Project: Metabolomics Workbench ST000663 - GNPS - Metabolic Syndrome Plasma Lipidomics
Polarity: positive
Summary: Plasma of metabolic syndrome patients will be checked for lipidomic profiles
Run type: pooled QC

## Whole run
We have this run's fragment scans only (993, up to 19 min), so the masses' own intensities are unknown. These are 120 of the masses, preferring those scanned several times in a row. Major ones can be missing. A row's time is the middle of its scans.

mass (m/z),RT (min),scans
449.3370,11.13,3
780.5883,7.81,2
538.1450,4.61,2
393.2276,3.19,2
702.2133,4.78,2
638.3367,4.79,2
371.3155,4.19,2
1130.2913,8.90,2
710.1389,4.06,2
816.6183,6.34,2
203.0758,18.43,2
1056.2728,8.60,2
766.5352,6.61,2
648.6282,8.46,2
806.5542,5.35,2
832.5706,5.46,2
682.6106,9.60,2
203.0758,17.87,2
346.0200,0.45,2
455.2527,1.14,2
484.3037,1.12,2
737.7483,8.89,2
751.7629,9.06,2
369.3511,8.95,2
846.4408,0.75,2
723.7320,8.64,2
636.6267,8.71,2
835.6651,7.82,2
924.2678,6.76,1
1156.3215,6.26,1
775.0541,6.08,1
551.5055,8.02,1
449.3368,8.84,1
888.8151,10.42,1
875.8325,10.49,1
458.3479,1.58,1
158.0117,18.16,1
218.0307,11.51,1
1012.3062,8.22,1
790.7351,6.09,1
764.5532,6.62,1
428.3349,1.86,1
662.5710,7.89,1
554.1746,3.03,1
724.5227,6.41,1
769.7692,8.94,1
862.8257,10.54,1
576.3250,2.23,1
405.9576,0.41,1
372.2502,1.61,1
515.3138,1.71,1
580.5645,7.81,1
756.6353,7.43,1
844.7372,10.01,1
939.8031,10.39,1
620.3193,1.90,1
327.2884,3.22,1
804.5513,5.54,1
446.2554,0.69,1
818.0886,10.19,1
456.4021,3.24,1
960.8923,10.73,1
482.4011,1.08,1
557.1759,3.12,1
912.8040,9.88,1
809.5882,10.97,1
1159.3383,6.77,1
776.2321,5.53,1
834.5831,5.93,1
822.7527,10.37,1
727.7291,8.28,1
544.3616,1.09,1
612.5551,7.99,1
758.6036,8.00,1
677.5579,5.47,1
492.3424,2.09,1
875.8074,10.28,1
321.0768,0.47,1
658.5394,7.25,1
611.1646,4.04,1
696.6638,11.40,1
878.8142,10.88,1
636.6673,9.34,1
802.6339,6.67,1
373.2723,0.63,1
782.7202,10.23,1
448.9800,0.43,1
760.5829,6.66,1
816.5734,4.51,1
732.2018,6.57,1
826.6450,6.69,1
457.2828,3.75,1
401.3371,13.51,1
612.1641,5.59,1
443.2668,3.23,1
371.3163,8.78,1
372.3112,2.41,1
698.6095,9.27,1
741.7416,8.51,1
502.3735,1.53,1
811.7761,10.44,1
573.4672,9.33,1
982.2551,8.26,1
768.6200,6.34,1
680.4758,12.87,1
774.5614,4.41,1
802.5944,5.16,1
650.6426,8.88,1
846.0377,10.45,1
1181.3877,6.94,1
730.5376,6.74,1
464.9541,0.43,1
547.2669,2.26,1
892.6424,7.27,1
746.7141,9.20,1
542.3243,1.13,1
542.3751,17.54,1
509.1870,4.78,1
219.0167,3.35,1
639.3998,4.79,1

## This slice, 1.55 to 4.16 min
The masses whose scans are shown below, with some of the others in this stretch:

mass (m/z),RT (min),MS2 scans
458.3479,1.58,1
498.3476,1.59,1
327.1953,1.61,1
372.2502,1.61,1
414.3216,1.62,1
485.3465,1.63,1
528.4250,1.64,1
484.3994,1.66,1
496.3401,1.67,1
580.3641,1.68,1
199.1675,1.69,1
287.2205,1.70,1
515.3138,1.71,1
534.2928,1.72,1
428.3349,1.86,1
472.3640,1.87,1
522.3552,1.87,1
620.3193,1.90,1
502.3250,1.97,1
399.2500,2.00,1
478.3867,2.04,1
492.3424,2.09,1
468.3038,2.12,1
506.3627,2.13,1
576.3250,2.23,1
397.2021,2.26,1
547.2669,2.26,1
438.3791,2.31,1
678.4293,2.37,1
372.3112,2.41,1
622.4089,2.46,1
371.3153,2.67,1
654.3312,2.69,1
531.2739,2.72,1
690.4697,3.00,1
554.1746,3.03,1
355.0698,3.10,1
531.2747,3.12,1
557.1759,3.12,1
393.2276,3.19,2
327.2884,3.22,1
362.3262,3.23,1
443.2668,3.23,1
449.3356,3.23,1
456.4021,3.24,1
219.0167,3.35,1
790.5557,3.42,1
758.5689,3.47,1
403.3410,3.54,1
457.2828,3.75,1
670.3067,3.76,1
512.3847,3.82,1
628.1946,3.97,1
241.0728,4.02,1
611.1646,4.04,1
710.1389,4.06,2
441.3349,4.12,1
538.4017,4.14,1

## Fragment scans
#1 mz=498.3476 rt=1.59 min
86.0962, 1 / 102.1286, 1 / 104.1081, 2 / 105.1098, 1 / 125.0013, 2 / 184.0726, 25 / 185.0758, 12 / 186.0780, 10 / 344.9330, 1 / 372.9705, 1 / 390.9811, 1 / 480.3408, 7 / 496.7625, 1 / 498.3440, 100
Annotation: Ion formula probably C24H51NO7P+. What was isolated is the M+2 isotope of that ion.

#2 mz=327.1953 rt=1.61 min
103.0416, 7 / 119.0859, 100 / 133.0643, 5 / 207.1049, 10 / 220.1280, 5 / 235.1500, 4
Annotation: Ion formula probably C21H27O3+.
Peak formulas, by exact mass:
  119.0859 C9H11+
  133.0643 C9H9O+ (C12H18O2 lost)

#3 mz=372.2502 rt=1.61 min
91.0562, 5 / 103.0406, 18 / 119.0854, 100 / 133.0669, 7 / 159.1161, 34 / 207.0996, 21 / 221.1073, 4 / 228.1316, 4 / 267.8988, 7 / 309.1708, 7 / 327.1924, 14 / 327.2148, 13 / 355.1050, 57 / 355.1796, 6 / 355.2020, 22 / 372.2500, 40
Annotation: Ion formula probably C23H34NO3+. A better scan would help confirm this.

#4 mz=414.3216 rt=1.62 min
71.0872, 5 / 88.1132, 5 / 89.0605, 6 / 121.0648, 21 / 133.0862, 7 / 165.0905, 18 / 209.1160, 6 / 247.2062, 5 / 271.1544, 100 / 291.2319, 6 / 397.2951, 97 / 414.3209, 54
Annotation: C23H44NO5+; most likely C23H40O5 as [M+NH4]+. No structure assigned.
Peak formulas, by exact mass:
  121.0648 C8H9O+
  165.0905 C10H13O2+
  209.1160 C12H17O3+
  271.1544 C14H23O5+ (C9H21N lost)
  397.2951 C23H41O5+ (NH3 lost)
  414.3209 precursor

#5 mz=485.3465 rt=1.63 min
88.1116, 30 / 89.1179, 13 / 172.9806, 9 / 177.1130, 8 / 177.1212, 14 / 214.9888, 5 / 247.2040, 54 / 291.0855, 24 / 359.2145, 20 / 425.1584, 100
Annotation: Ion formula probably C27H49O7+. A better scan would help confirm this.

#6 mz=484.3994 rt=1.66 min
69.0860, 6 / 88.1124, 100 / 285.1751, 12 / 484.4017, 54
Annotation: Ion formula probably C28H54NO5+. A better scan would help confirm this.
Peak formulas, by exact mass:
  88.1124 C5H14N+
  484.4017 precursor

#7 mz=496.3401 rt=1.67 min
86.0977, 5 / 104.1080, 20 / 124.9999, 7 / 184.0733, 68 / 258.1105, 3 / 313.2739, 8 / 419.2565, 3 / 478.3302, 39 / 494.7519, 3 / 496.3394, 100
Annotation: Lipid: LPC 16:0 (C24H50NO7P, [M+H]+).
Peak formulas, by exact mass:
  104.1080 C5H14NO+
  124.9999 C2H6O4P+
  184.0733 C5H15NO4P+
  258.1105 C8H21NO6P+
  313.2739 C19H37O3+ (C5H14NO4P lost)
  419.2565 C21H40O6P+
  478.3302 C24H49NO6P+ (H2O lost)
  496.3394 precursor

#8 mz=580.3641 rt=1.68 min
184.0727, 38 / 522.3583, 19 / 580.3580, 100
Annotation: Ranked ion formulas (unconfirmed): C35H50NO6+ 0.14. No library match.

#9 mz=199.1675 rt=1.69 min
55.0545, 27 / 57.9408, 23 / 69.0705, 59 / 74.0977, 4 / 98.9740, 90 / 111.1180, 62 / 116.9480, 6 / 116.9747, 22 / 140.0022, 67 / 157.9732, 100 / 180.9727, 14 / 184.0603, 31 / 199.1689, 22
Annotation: Ion formula probably C12H23O2+. The call may need more than this one scan. Some main peaks are unassigned, so the spectrum may be mixed.

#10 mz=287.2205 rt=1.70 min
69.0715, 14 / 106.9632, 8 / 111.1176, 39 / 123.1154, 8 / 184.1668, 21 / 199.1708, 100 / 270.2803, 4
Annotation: The ion is C16H31O4+. A better scan would help confirm this.

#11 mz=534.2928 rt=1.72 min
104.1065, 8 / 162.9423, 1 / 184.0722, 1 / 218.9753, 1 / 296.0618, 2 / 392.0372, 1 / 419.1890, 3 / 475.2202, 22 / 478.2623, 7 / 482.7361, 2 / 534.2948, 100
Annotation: Appears at about the same time as scan 7, and the two masses fit one molecule, C24H50NO7P, as [M+H]+ there and [M+K]+ here. That would make the ion C24H50KNO7P+.
Peak formulas, by exact mass:
  104.1065 C5H14NO+
  184.0722 C5H15NO4P+
  475.2202 C21H41KO7P+ (C3H9N lost)
  534.2948 precursor

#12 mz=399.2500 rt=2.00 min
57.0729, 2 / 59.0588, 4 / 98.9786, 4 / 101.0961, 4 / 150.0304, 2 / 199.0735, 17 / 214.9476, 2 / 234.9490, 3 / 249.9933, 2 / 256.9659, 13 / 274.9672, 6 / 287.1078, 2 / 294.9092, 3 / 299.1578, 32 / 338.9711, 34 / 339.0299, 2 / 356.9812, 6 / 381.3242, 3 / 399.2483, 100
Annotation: Ion formula probably C18H40O7P+. A better scan would help confirm this.

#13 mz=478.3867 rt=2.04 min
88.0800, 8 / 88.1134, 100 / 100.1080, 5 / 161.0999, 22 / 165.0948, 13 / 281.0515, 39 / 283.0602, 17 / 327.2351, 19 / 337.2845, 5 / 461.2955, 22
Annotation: Ion formula probably C29H52NO4+.

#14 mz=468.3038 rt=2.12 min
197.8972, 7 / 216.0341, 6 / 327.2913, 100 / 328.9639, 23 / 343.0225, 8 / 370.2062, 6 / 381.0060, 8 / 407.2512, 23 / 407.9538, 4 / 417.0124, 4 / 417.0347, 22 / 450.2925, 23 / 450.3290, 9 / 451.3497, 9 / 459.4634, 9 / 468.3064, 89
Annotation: Mass differences fit H2O to 450.2925. Ranked ion formulas (unconfirmed): C28H42N3OS+ 0.44. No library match.

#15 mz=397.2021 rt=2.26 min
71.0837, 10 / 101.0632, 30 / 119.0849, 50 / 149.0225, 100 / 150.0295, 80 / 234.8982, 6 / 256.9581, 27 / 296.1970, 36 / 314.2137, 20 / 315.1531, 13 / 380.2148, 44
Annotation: By mass alone: 150.0295 C6H4N3O2+, 119.0849 C9H11+. Formula: undetermined. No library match.

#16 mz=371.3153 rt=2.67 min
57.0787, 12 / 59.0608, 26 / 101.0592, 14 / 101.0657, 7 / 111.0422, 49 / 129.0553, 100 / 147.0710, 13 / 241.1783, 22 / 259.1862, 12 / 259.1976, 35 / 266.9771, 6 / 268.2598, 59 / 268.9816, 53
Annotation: By mass alone: 129.0553 C6H9O3+, 59.0608 C2H7N2+. Formula: undetermined. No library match.

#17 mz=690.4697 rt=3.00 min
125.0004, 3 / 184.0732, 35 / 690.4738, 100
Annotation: A weak lead: PC 28:2;O, C36H68NO9P, [M+H]+.
Peak formulas, by exact mass:
  125.0004 C2H6O4P+
  184.0732 C5H15NO4P+
  690.4738 precursor

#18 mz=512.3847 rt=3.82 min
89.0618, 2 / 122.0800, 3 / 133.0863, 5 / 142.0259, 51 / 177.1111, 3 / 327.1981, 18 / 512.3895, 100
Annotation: By mass alone: 133.0863 C6H13O3+. Ranked ion formulas (unconfirmed): C29H55NO4P+ 0.16. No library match.

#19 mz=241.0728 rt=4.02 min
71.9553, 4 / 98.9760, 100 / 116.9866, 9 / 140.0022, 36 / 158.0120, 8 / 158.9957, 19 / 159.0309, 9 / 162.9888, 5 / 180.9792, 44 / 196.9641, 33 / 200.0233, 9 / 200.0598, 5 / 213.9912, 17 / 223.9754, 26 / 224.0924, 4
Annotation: Likely metal adduct ion.

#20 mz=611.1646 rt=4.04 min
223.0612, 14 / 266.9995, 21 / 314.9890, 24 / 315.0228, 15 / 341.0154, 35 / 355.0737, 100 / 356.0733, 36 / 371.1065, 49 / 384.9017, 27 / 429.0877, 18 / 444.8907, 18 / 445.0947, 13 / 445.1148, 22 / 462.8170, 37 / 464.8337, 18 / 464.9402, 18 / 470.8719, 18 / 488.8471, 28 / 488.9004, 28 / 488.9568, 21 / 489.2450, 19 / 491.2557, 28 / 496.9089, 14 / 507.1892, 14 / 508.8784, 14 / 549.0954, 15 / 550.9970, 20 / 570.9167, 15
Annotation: Likely siloxane background ion. A better scan would help confirm this.

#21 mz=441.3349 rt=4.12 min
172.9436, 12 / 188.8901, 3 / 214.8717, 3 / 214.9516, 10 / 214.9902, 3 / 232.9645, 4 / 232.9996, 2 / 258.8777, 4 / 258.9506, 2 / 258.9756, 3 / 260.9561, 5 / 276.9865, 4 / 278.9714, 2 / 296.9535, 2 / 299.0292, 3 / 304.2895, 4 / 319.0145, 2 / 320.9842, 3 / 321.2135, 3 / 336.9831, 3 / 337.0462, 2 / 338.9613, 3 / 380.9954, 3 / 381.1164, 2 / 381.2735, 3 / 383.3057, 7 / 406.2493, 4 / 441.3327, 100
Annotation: Ion formula probably C27H46NaO3+. Another ion of the same compound would help confirm this.

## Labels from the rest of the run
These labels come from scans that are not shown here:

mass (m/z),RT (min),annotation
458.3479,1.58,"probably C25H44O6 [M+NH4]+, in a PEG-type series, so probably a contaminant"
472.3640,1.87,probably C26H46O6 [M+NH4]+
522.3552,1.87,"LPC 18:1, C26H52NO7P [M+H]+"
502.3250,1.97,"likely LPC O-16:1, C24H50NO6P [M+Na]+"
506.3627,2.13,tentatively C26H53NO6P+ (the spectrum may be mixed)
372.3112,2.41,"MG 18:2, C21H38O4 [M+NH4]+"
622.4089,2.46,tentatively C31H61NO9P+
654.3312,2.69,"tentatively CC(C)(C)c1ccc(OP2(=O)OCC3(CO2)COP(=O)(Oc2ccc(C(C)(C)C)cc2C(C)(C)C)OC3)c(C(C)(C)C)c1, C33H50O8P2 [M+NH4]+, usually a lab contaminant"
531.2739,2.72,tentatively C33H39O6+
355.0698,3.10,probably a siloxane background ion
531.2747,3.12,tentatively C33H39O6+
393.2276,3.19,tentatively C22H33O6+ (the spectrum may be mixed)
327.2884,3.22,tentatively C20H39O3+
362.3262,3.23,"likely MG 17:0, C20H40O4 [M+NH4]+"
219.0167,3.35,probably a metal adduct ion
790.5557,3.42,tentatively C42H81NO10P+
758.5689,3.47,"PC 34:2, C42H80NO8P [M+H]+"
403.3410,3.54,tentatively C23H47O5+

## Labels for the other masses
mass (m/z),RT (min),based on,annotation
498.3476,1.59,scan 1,perhaps an isotope peak of C24H51NO7P+
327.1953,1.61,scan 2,tentatively C21H27O3+
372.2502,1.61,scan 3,tentatively C23H34NO3+
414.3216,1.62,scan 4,"probably C23H40O5 [M+NH4]+, in a PEG-type series, so probably a contaminant"
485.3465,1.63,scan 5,tentatively C27H49O7+
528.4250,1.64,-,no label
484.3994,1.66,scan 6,tentatively C28H54NO5+
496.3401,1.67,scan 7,"LPC 16:0, C24H50NO7P [M+H]+"
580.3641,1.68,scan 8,no label
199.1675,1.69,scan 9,tentatively C12H23O2+ (the spectrum may be mixed)
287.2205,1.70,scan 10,probably C16H31O4+
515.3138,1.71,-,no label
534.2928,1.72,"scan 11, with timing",probably [M+K]+ of the molecule that gives 496.3401 (LPC 16:0)
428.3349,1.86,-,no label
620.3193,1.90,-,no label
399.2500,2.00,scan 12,tentatively C18H40O7P+
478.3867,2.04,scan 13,tentatively C29H52NO4+
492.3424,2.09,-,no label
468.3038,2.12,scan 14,no label
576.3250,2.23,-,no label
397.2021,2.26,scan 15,no label
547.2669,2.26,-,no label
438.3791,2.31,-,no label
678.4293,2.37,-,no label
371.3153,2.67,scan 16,no label
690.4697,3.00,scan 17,"tentatively PC 28:2;O, C36H68NO9P [M+H]+"
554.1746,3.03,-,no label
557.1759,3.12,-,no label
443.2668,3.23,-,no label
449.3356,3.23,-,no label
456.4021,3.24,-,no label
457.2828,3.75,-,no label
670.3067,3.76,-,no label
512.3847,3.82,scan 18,no label
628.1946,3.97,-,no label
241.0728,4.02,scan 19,probably a metal adduct ion
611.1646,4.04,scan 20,probably a siloxane background ion
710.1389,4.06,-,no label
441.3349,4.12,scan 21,tentatively C27H46NaO3+
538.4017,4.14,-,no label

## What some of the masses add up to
- At 1.67 min, 2 masses probably come from one molecule, LPC 16:0 (C24H50NO7P): 496.3401 [M+H]+ and 534.2928 [M+K]+.